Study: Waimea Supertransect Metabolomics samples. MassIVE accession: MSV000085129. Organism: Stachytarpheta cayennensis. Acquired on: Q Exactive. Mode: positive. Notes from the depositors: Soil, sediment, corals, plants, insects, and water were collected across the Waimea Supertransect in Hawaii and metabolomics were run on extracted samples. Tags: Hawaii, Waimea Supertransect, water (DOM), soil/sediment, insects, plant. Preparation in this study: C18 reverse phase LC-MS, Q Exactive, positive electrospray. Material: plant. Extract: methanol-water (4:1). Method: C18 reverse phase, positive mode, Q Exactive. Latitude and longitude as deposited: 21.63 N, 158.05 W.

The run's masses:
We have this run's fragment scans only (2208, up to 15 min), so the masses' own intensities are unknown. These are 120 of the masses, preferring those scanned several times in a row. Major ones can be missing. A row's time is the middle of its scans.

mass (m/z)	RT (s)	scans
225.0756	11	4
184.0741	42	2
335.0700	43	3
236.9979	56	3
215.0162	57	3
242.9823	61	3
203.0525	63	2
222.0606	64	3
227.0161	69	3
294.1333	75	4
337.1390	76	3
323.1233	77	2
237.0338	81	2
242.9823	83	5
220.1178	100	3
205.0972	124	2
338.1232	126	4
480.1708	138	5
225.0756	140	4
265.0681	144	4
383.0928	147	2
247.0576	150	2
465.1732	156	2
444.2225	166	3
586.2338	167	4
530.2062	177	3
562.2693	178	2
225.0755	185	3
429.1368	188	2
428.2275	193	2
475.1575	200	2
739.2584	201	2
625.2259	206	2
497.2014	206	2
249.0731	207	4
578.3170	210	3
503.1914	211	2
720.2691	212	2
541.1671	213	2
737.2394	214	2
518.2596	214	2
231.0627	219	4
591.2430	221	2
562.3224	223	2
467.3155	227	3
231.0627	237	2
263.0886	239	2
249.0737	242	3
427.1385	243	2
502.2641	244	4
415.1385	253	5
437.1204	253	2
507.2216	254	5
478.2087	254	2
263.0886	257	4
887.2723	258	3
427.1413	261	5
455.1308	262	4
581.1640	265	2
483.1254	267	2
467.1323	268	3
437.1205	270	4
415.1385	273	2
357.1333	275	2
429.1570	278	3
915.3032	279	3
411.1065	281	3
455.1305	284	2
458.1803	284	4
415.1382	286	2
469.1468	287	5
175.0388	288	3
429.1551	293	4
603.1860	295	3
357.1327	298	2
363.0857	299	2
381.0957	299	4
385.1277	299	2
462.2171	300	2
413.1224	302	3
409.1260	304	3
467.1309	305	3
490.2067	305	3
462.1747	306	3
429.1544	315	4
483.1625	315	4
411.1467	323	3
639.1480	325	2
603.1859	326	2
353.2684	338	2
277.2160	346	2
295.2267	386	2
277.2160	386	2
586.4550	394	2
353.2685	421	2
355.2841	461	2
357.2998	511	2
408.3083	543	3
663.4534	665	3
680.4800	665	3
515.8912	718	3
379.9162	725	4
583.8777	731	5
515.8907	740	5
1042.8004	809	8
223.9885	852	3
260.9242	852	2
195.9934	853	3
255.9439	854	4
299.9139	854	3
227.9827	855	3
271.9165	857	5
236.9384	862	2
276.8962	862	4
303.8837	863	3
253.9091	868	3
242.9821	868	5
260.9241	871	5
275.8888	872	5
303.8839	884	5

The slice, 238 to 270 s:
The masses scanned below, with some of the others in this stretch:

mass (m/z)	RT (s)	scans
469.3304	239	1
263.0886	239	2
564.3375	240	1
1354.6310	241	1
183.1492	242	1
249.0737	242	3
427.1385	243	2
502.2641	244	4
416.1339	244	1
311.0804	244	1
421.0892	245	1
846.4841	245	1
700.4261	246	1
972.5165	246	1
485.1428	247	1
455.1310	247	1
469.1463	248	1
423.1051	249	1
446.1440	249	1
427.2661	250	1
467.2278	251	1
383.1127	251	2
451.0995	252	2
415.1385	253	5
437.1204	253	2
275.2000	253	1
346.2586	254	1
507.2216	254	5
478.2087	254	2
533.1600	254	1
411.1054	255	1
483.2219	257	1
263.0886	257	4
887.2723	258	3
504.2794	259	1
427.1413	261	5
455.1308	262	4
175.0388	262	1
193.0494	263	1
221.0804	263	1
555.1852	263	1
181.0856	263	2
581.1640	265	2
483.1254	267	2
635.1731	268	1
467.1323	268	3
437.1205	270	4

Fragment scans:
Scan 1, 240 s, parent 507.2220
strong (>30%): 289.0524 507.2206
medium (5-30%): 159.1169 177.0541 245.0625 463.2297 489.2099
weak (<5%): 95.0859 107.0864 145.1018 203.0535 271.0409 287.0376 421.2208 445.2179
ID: C24H36NaO10+; most likely C24H36O10 as [M+Na]+. No structure assigned.
Annotated peaks:
m/z 95.0859 C7H11+
m/z 107.0864 C8H11+
m/z 145.1018 C11H13+
m/z 159.1169 C12H15+
m/z 177.0541 C10H9O3+
m/z 203.0535 C6H12NaO6+
m/z 245.0625 C8H14NaO7+
m/z 287.0376 C9H12NaO9+
m/z 289.0524 C9H14NaO9+
m/z 421.2208 C21H34NaO7+ (C3H2O3 lost)
m/z 463.2297 C23H36NaO8+ (CO2 lost)
m/z 489.2099 C24H34NaO9+ (H2O lost)
m/z 507.2206 C24H36NaO10+ (precursor)

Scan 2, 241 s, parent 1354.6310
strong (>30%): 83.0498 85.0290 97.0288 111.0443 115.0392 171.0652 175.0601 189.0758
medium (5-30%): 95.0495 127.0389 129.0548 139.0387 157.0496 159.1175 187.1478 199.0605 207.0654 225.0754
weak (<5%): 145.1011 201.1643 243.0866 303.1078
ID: Small ions: 171.0652 C8H11O4+, 159.1175 C12H15+, 157.0496 C7H9O4+, 139.0387 C7H7O3+, 129.0548 C6H9O3+, 127.0389 C6H7O3+, 115.0392 C5H7O3+, 111.0443 C6H7O2+, 97.0288 C5H5O2+, 95.0495 C6H7O+, 85.0290 C4H5O2+.

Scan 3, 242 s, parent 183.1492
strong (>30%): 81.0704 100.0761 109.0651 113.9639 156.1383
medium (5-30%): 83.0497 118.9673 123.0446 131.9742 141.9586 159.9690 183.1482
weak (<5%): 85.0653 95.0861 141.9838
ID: C10H19N2O+; most likely C10H18N2O as [M+H]+. No structure assigned.
Annotated peaks:
m/z 81.0704 C6H9+ (C4H10N2O lost)
m/z 83.0497 C5H7O+ (C5H12N2 lost)
m/z 85.0653 C5H9O+ (C5H10N2 lost)
m/z 95.0861 C7H11+ (C3H8N2O lost)
m/z 100.0761 C5H10NO+ (C5H9N lost)
m/z 109.0651 C7H9O+ (C3H10N2 lost)
m/z 156.1383 C9H18NO+ (HCN lost)
m/z 183.1482 C10H19N2O+ (precursor)

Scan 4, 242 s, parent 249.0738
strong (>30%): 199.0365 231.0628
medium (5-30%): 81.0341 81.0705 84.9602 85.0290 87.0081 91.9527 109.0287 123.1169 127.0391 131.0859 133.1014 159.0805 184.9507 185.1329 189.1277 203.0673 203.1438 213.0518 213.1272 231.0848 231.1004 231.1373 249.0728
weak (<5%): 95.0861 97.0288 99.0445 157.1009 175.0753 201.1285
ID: Tentatively Genipin, COC(=O)C1=COC(O)C2C(CO)=CCC12 (C11H14O5, [M+Na]+).
Possible structures for C11H14O5 [M+Na]+ (probability):
0.53 Genipin, COC(=O)C1=COC(O)C2C(CO)=CCC12
0.07 COC(=O)C1=C2CCC(C)=C2C(O)OC1O
0.40 something else
Annotated peaks:
m/z 81.0341 C5H5O+ (C6H9NaO4 lost)
m/z 81.0705 C6H9+ (C5H5NaO5 lost)
m/z 85.0290 C4H5O2+ (C7H9NaO3 lost)
m/z 87.0081 C3H3O3+ (C8H11NaO2 lost)
m/z 95.0861 C7H11+ (C4H3NaO5 lost)
m/z 97.0288 C5H5O2+ (C6H9NaO3 lost)
m/z 99.0445 C5H7O2+ (C6H7NaO3 lost)
m/z 109.0287 C6H5O2+ (C5H9NaO3 lost)
m/z 127.0391 C6H7O3+ (C5H7NaO2 lost)
m/z 131.0859 C10H11+ (CH3NaO5 lost)
m/z 175.0753 C11H11O2+
m/z 203.0673 C10H12NaO3+ (CH2O2 lost)
m/z 231.0628 C11H12NaO4+ (H2O lost)
m/z 249.0728 C11H14NaO5+ (precursor)

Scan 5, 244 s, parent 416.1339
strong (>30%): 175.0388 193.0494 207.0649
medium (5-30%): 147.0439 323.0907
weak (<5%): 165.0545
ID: Composition C21H22NO8+; not identified further.
Annotated peaks:
m/z 147.0439 C9H7O2+
m/z 165.0545 C9H9O3+
m/z 175.0388 C10H7O3+
m/z 193.0494 C10H9O4+
m/z 207.0649 C11H11O4+
m/z 323.0907 C19H15O5+ (C2H7NO3 lost)

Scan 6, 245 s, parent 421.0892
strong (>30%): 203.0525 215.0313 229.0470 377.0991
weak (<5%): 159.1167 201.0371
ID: C21H18NaO8+; most likely C21H18O8 as [M+Na]+. No structure assigned. Another ion of the same compound would help confirm this.
Annotated peaks:
m/z 201.0371 C6H10NaO6+
m/z 215.0313 C10H8NaO4+
m/z 229.0470 C11H10NaO4+ (C10H8O4 lost)
m/z 377.0991 C20H18NaO6+ (CO2 lost)

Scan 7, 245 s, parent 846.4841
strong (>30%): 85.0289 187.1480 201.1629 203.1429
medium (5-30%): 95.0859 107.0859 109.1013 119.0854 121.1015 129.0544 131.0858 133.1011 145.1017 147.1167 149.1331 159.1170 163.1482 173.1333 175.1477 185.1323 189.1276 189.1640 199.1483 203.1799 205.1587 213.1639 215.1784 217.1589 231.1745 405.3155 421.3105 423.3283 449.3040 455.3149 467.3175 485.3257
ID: C42H72NO16+; most likely C42H68O16 as [M+NH4]+. No structure assigned.
Annotated peaks:
m/z 85.0289 C4H5O2+
m/z 95.0859 C7H11+
m/z 107.0859 C8H11+
m/z 109.1013 C8H13+
m/z 119.0854 C9H11+
m/z 121.1015 C9H13+
m/z 129.0544 C6H9O3+
m/z 131.0858 C10H11+
m/z 133.1011 C10H13+
m/z 145.1017 C11H13+
m/z 147.1167 C11H15+
m/z 149.1331 C11H17+
m/z 159.1170 C12H15+
m/z 163.1482 C12H19+
m/z 173.1333 C13H17+
m/z 175.1477 C13H19+
m/z 185.1323 C14H17+
m/z 187.1480 C14H19+
m/z 189.1276 C13H17O+
m/z 189.1640 C14H21+
m/z 199.1483 C15H19+
m/z 203.1429 C14H19O+
m/z 203.1799 C15H23+
m/z 205.1587 C14H21O+
m/z 213.1639 C16H21+
m/z 217.1589 C15H21O+
m/z 231.1745 C16H23O+
m/z 405.3155 C29H41O+
m/z 421.3105 C29H41O2+
m/z 455.3149 C29H43O4+
m/z 485.3257 C30H45O5+

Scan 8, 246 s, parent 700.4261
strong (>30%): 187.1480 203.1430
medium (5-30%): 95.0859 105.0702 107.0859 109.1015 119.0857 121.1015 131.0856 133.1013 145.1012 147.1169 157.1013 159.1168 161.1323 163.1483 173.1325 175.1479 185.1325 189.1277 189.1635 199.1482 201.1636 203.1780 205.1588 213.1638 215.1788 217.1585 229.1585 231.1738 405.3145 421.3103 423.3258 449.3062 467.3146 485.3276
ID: Likely CC1(C)CCC2(C(=O)OC3OC(CO)C(O)C(O)C3O)CCC3(C)C(=CCC4C5(C)CC(O)C(O)C(CO)(CO)C5CCC43C)C2C1O or a close isomer (C36H58O12, [M+NH4]+).
Annotated peaks:
m/z 95.0859 C7H11+
m/z 105.0702 C8H9+
m/z 107.0859 C8H11+
m/z 109.1015 C8H13+
m/z 119.0857 C9H11+
m/z 121.1015 C9H13+
m/z 131.0856 C10H11+
m/z 133.1013 C10H13+
m/z 145.1012 C11H13+
m/z 147.1169 C11H15+
m/z 157.1013 C12H13+
m/z 159.1168 C12H15+
m/z 161.1323 C12H17+
m/z 163.1483 C12H19+
m/z 173.1325 C13H17+
m/z 175.1479 C13H19+
m/z 185.1325 C14H17+
m/z 187.1480 C14H19+
m/z 189.1277 C13H17O+
m/z 189.1635 C14H21+
m/z 199.1482 C15H19+
m/z 201.1636 C15H21+
m/z 203.1430 C14H19O+
m/z 205.1588 C14H21O+
m/z 213.1638 C16H21+
m/z 215.1788 C16H23+
m/z 217.1585 C15H21O+
m/z 229.1585 C16H21O+
m/z 231.1738 C16H23O+

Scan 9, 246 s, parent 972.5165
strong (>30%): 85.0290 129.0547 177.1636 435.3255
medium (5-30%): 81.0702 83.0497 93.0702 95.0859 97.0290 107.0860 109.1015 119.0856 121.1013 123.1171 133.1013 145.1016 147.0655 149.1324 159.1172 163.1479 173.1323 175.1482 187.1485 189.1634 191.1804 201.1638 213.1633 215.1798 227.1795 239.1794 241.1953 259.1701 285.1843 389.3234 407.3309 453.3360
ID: C48H78NO19+; most likely C48H74O19 as [M+NH4]+. No structure assigned.
Possible structures for C48H74O19 [M+NH4]+ (probability):
0.32 CC1OC(OC2C(OC3C(OC4CCC5(C)C(CCC6(C)C5CC=C5C7CC8(C)CC(OC8=O)C7(C)CCC56C)C4(C)CO)OC(C(=O)O)C(O)C3O)OC(CO)C(O)C2O)C(O)C(O)C1O
0.06 Dumortierinoside A, CC1OC(OC2C(OC3C(OC4CCC5(C)C(CCC6(C)C5CC=C5C7CC(C)(C)CC(O)C78CC(OC8=O)C56C)C4(C)C)OC(C(=O)O)C(O)C3O)OC(CO)C(O)C2O)C(O)C(O)C1O
0.06 CC1OC(OC2C(OC3C(OC4CCC5(C)C(CCC6(C)C5CC=C5C7CC(C)(C(=O)O)CC(=O)C7(C)CCC56C)C4(C)C)OC(C(=O)O)C(O)C3O)OC(CO)C(O)C2O)C(O)C(O)C1O
0.56 something else
Annotated peaks:
m/z 81.0702 C6H9+
m/z 83.0497 C5H7O+
m/z 85.0290 C4H5O2+
m/z 93.0702 C7H9+
m/z 95.0859 C7H11+
m/z 97.0290 C5H5O2+
m/z 107.0860 C8H11+
m/z 109.1015 C8H13+
m/z 119.0856 C9H11+
m/z 121.1013 C9H13+
m/z 123.1171 C9H15+
m/z 129.0547 C6H9O3+
m/z 133.1013 C10H13+
m/z 145.1016 C11H13+
m/z 147.0655 C6H11O4+
m/z 149.1324 C11H17+
m/z 159.1172 C12H15+
m/z 163.1479 C12H19+
m/z 173.1323 C13H17+
m/z 175.1482 C13H19+
m/z 177.1636 C13H21+
m/z 187.1485 C14H19+
m/z 189.1634 C14H21+
m/z 191.1804 C14H23+
m/z 201.1638 C15H21+
m/z 213.1633 C16H21+
m/z 215.1798 C16H23+
m/z 227.1795 C17H23+
m/z 239.1794 C18H23+
m/z 241.1953 C18H25+
m/z 259.1701 C17H23O2+
m/z 285.1843 C19H25O2+
m/z 407.3309 C29H43O+
m/z 435.3255 C30H43O2+
m/z 453.3360 C30H45O3+

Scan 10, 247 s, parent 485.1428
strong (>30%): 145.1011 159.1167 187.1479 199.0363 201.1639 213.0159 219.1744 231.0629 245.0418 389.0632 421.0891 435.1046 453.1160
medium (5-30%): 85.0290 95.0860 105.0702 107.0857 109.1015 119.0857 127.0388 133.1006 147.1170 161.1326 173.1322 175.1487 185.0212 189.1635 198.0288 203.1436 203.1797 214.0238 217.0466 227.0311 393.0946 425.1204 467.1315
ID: C23H26NaO10+; most likely C23H26O10 as [M+Na]+. No structure assigned.
Annotated peaks:
m/z 85.0290 C4H5O2+
m/z 95.0860 C7H11+
m/z 105.0702 C8H9+
m/z 107.0857 C8H11+
m/z 109.1015 C8H13+
m/z 119.0857 C9H11+
m/z 127.0388 C6H7O3+
m/z 133.1006 C10H13+
m/z 145.1011 C11H13+
m/z 147.1170 C11H15+
m/z 159.1167 C12H15+
m/z 161.1326 C12H17+
m/z 173.1322 C13H17+
m/z 175.1487 C13H19+
m/z 185.0212 C9H6NaO3+
m/z 187.1479 C14H19+
m/z 189.1635 C14H21+
m/z 198.0288 C10H7NaO3+•
m/z 199.0363 C10H8NaO3+
m/z 201.1639 C15H21+
m/z 203.1436 C14H19O+
m/z 203.1797 C15H23+
m/z 213.0159 C10H6NaO4+
m/z 214.0238 C10H7NaO4+•
m/z 217.0466 C10H10NaO4+
m/z 219.1744 C15H23O+
m/z 227.0311 C11H8NaO4+
m/z 231.0629 C11H12NaO4+
m/z 245.0418 C11H10NaO5+
m/z 393.0946 C20H18NaO7+ (C3H8O3 lost)
m/z 425.1204 C21H22NaO8+ (C2H4O2 lost)
m/z 453.1160 C22H22NaO9+ (CH4O lost)
m/z 467.1315 C23H24NaO9+ (H2O lost)

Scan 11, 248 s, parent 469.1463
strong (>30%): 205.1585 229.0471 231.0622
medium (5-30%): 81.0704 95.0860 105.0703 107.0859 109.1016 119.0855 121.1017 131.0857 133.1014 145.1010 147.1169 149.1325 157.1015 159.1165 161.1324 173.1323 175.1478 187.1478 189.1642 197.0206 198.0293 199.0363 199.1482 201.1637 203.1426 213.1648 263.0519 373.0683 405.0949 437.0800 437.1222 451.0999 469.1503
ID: Small ions: 173.1323 C13H17+, 161.1324 C12H17+, 157.1015 C12H13+, 149.1325 C11H17+, 147.1169 C11H15+, 145.1010 C11H13+, 133.1014 C10H13+, 131.0857 C10H11+, 121.1017 C9H13+, 119.0855 C9H11+, 109.1016 C8H13+, 107.0859 C8H11+, 105.0703 C8H9+, 95.0860 C7H11+, 81.0704 C6H9+.

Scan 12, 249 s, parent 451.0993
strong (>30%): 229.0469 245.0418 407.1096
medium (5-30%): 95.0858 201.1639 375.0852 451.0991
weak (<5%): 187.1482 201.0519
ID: C22H20NaO9+; most likely C22H20O9 as [M+Na]+. No structure assigned.
Annotated peaks:
m/z 95.0858 C7H11+
m/z 201.0519 C10H10NaO3+
m/z 229.0469 C11H10NaO4+
m/z 245.0418 C11H10NaO5+
m/z 375.0852 C20H16NaO6+ (C2H4O3 lost)
m/z 407.1096 C21H20NaO7+ (CO2 lost)
m/z 451.0991 C22H20NaO9+ (precursor)

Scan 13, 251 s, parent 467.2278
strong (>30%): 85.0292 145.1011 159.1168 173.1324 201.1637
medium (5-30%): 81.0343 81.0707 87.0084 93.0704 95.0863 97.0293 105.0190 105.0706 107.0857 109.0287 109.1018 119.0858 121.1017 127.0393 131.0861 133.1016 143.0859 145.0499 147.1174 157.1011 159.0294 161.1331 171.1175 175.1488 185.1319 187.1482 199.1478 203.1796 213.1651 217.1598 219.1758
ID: Composition C24H35O9+; not identified further. Class: Prenol lipids.
Annotated peaks:
m/z 81.0343 C5H5O+
m/z 81.0707 C6H9+
m/z 85.0292 C4H5O2+
m/z 87.0084 C3H3O3+
m/z 93.0704 C7H9+
m/z 95.0863 C7H11+
m/z 97.0293 C5H5O2+
m/z 105.0190 C3H5O4+
m/z 105.0706 C8H9+
m/z 107.0857 C8H11+
m/z 109.0287 C6H5O2+
m/z 109.1018 C8H13+
m/z 119.0858 C9H11+
m/z 121.1017 C9H13+
m/z 127.0393 C6H7O3+
m/z 131.0861 C10H11+
m/z 133.1016 C10H13+
m/z 143.0859 C11H11+
m/z 145.0499 C6H9O4+
m/z 145.1011 C11H13+
m/z 147.1174 C11H15+
m/z 157.1011 C12H13+
m/z 159.0294 C6H7O5+
m/z 159.1168 C12H15+
m/z 161.1331 C12H17+
m/z 171.1175 C13H15+
m/z 173.1324 C13H17+
m/z 175.1488 C13H19+
m/z 185.1319 C14H17+
m/z 187.1482 C14H19+
m/z 199.1478 C15H19+
m/z 201.1637 C15H21+
m/z 203.1796 C15H23+
m/z 217.1598 C15H21O+

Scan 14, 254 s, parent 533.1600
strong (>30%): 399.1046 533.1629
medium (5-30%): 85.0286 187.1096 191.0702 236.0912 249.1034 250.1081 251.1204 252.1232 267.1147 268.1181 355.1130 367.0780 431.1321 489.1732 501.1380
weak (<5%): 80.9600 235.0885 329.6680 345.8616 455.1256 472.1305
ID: Ion formula probably C24H30NaO12+.
Annotated peaks:
m/z 85.0286 C4H5O2+
m/z 187.1096 C11H16NaO+
m/z 191.0702 C11H11O3+
m/z 399.1046 C19H20NaO8+ (C5H10O4 lost)
m/z 431.1321 C20H24NaO9+ (C4H6O3 lost)
m/z 489.1732 C23H30NaO10+ (CO2 lost)
m/z 501.1380 C23H26NaO11+ (CH4O lost)
m/z 533.1629 C24H30NaO12+ (precursor)

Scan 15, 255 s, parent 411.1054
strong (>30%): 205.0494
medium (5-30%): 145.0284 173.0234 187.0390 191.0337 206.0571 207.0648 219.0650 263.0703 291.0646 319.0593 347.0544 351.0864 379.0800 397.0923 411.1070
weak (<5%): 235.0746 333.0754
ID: Ion formula probably C22H19O8+.
Annotated peaks:
m/z 145.0284 C9H5O2+
m/z 187.0390 C11H7O3+
m/z 191.0337 C10H7O4+
m/z 205.0494 C11H9O4+
m/z 206.0571 C11H10O4+•
m/z 207.0648 C11H11O4+
m/z 219.0650 C12H11O4+ (C10H8O4 lost)
m/z 263.0703 C17H11O3+ (C5H8O5 lost)
m/z 291.0646 C18H11O4+ (C4H8O4 lost)
m/z 333.0754 C20H13O5+ (C2H6O3 lost)
m/z 347.0544 C20H11O6+
m/z 351.0864 C20H15O6+ (C2H4O2 lost)
m/z 397.0923 C21H17O8+ (CH2 lost)
m/z 411.1070 C22H19O8+ (precursor)

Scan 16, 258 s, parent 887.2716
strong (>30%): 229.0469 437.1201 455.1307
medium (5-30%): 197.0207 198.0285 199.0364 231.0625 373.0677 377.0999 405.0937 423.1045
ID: Ion formula probably C44H48NaO18+.
Annotated peaks:
m/z 197.0207 C10H6NaO3+
m/z 199.0364 C10H8NaO3+
m/z 229.0469 C11H10NaO4+
m/z 231.0625 C11H12NaO4+
m/z 373.0677 C20H14NaO6+
m/z 377.0999 C20H18NaO6+
m/z 405.0937 C21H18NaO7+
m/z 423.1045 C21H20NaO8+
m/z 437.1201 C22H22NaO8+
m/z 455.1307 C22H24NaO9+

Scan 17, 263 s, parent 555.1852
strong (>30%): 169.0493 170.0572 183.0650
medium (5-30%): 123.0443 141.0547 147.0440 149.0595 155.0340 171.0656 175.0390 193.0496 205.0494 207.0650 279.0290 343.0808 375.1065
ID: Ranked ion formulas (unconfirmed): C29H31O11+ 0.90. If right, neutral C29H30O11, [M+H]+. Under C29H31O11+: assigned product ions: 343.0808 C18H15O7+, 207.0650 C11H11O4+, 205.0494 C11H9O4+, 193.0496 C10H9O4+, 183.0650 C9H11O4+, 175.0390 C10H7O3+, 171.0656 C8H11O4+, 169.0493 C8H9O4+, 155.0340 C7H7O4+, 149.0595 C9H9O2+, 147.0440 C9H7O2+, 141.0547 C7H9O3+, 123.0443 C7H7O2+.

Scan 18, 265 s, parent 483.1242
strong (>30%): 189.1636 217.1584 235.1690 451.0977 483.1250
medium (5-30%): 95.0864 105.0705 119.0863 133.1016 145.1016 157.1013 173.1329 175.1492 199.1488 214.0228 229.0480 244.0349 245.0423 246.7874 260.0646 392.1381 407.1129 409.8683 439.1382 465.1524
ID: C23H24NaO10+; most likely C23H24O10 as [M+Na]+. No structure assigned.
Annotated peaks:
m/z 95.0864 C7H11+
m/z 105.0705 C8H9+
m/z 119.0863 C9H11+
m/z 133.1016 C10H13+
m/z 145.1016 C11H13+
m/z 157.1013 C12H13+
m/z 173.1329 C13H17+
m/z 175.1492 C13H19+
m/z 199.1488 C15H19+
m/z 217.1584 C15H21O+
m/z 229.0480 C11H10NaO4+
m/z 245.0423 C11H10NaO5+
m/z 407.1129 C23H19O7+
m/z 439.1382 C22H24NaO8+ (CO2 lost)
m/z 483.1250 C23H24NaO10+ (precursor)

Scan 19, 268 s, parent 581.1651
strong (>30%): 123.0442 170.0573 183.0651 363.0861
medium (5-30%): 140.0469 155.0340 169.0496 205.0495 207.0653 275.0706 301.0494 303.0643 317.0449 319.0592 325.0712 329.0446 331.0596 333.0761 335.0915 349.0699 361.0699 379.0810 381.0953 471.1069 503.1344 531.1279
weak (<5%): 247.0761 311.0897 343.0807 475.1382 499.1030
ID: C30H29O12+; most likely C30H28O12 as [M+H]+. No structure assigned.
Annotated peaks:
m/z 123.0442 C7H7O2+
m/z 155.0340 C7H7O4+
m/z 169.0496 C8H9O4+
m/z 170.0573 C8H10O4+•
m/z 183.0651 C9H11O4+
m/z 205.0495 C11H9O4+
m/z 207.0653 C11H11O4+
m/z 247.0761 C17H11O2+
m/z 275.0706 C18H11O3+
m/z 325.0712 C18H13O6+
m/z 331.0596 C20H11O5+
m/z 333.0761 C20H13O5+
m/z 335.0915 C20H15O5+
m/z 343.0807 C18H15O7+
m/z 349.0699 C20H13O6+
m/z 361.0699 C21H13O6+
m/z 363.0861 C21H15O6+
m/z 379.0810 C21H15O7+
m/z 471.1069 C27H19O8+
m/z 475.1382 C27H23O8+ (C3H6O4 lost)
m/z 499.1030 C28H19O9+
m/z 503.1344 C28H23O9+ (C2H6O3 lost)
m/z 531.1279 C29H23O10+

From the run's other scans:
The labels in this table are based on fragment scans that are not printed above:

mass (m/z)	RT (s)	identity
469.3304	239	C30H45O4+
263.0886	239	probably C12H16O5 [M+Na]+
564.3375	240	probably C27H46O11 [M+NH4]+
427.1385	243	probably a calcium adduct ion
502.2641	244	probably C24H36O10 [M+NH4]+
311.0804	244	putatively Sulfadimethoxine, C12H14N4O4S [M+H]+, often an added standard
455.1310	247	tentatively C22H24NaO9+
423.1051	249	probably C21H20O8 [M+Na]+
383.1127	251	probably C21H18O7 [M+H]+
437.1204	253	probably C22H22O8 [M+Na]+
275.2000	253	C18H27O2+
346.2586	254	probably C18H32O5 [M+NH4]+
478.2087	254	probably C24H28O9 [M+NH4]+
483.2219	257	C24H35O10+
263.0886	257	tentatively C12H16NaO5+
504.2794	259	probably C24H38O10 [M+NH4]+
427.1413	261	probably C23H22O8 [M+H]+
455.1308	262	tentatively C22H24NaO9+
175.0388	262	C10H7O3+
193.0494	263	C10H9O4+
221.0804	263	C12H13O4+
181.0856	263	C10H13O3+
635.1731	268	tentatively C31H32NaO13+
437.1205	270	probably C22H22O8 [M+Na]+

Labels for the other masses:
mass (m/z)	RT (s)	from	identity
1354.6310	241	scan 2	no label
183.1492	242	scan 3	probably C10H18N2O [M+H]+
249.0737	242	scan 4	tentatively Genipin, C11H14O5 [M+Na]+
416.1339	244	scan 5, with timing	probably [M+NH4]+ of the molecule that gives 421.0892 (C21H18O8)
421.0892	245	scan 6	probably C21H18O8 [M+Na]+
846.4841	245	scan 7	probably C42H68O16 [M+NH4]+
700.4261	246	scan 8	likely CC1(C)CCC2(C(=O)OC3OC(CO)C(O)C(O)C3O)CCC3(C)C(=CCC4C5(C)CC(O)C(O)C(CO)(CO)C5CCC43C)C2C1O or an isomer, C36H58O12 [M+NH4]+
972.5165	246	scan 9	probably C48H74O19 [M+NH4]+
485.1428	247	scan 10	probably C23H26O10 [M+Na]+
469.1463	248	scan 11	no label
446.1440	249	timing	probably [M+NH4]+ of the molecule that gives 451.0995 (C22H20O9)
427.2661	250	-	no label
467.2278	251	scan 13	C24H35O9+
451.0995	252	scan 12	probably C22H20O9 [M+Na]+
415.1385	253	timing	probably [M+H]+ of the molecule that gives 437.1204 (C22H22O8)
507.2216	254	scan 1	probably C24H36O10 [M+Na]+
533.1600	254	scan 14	tentatively C24H30NaO12+
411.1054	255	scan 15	tentatively C22H19O8+
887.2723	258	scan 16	tentatively C44H48NaO18+
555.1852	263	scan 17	no label
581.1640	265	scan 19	probably C30H28O12 [M+H]+
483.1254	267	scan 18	probably C23H24O10 [M+Na]+
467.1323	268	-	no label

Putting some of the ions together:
- At 245 s, 2 masses probably come from one molecule, C21H18O8: 421.0892 [M+Na]+ and 416.1339 [M+NH4]+.
- At 252 s, 2 masses probably come from one molecule, C22H20O9: 451.0995 [M+Na]+ and 446.1440 [M+NH4]+.
- At 253 s, 2 masses probably come from one molecule, C22H22O8: 437.1204 [M+Na]+ and 415.1385 [M+H]+.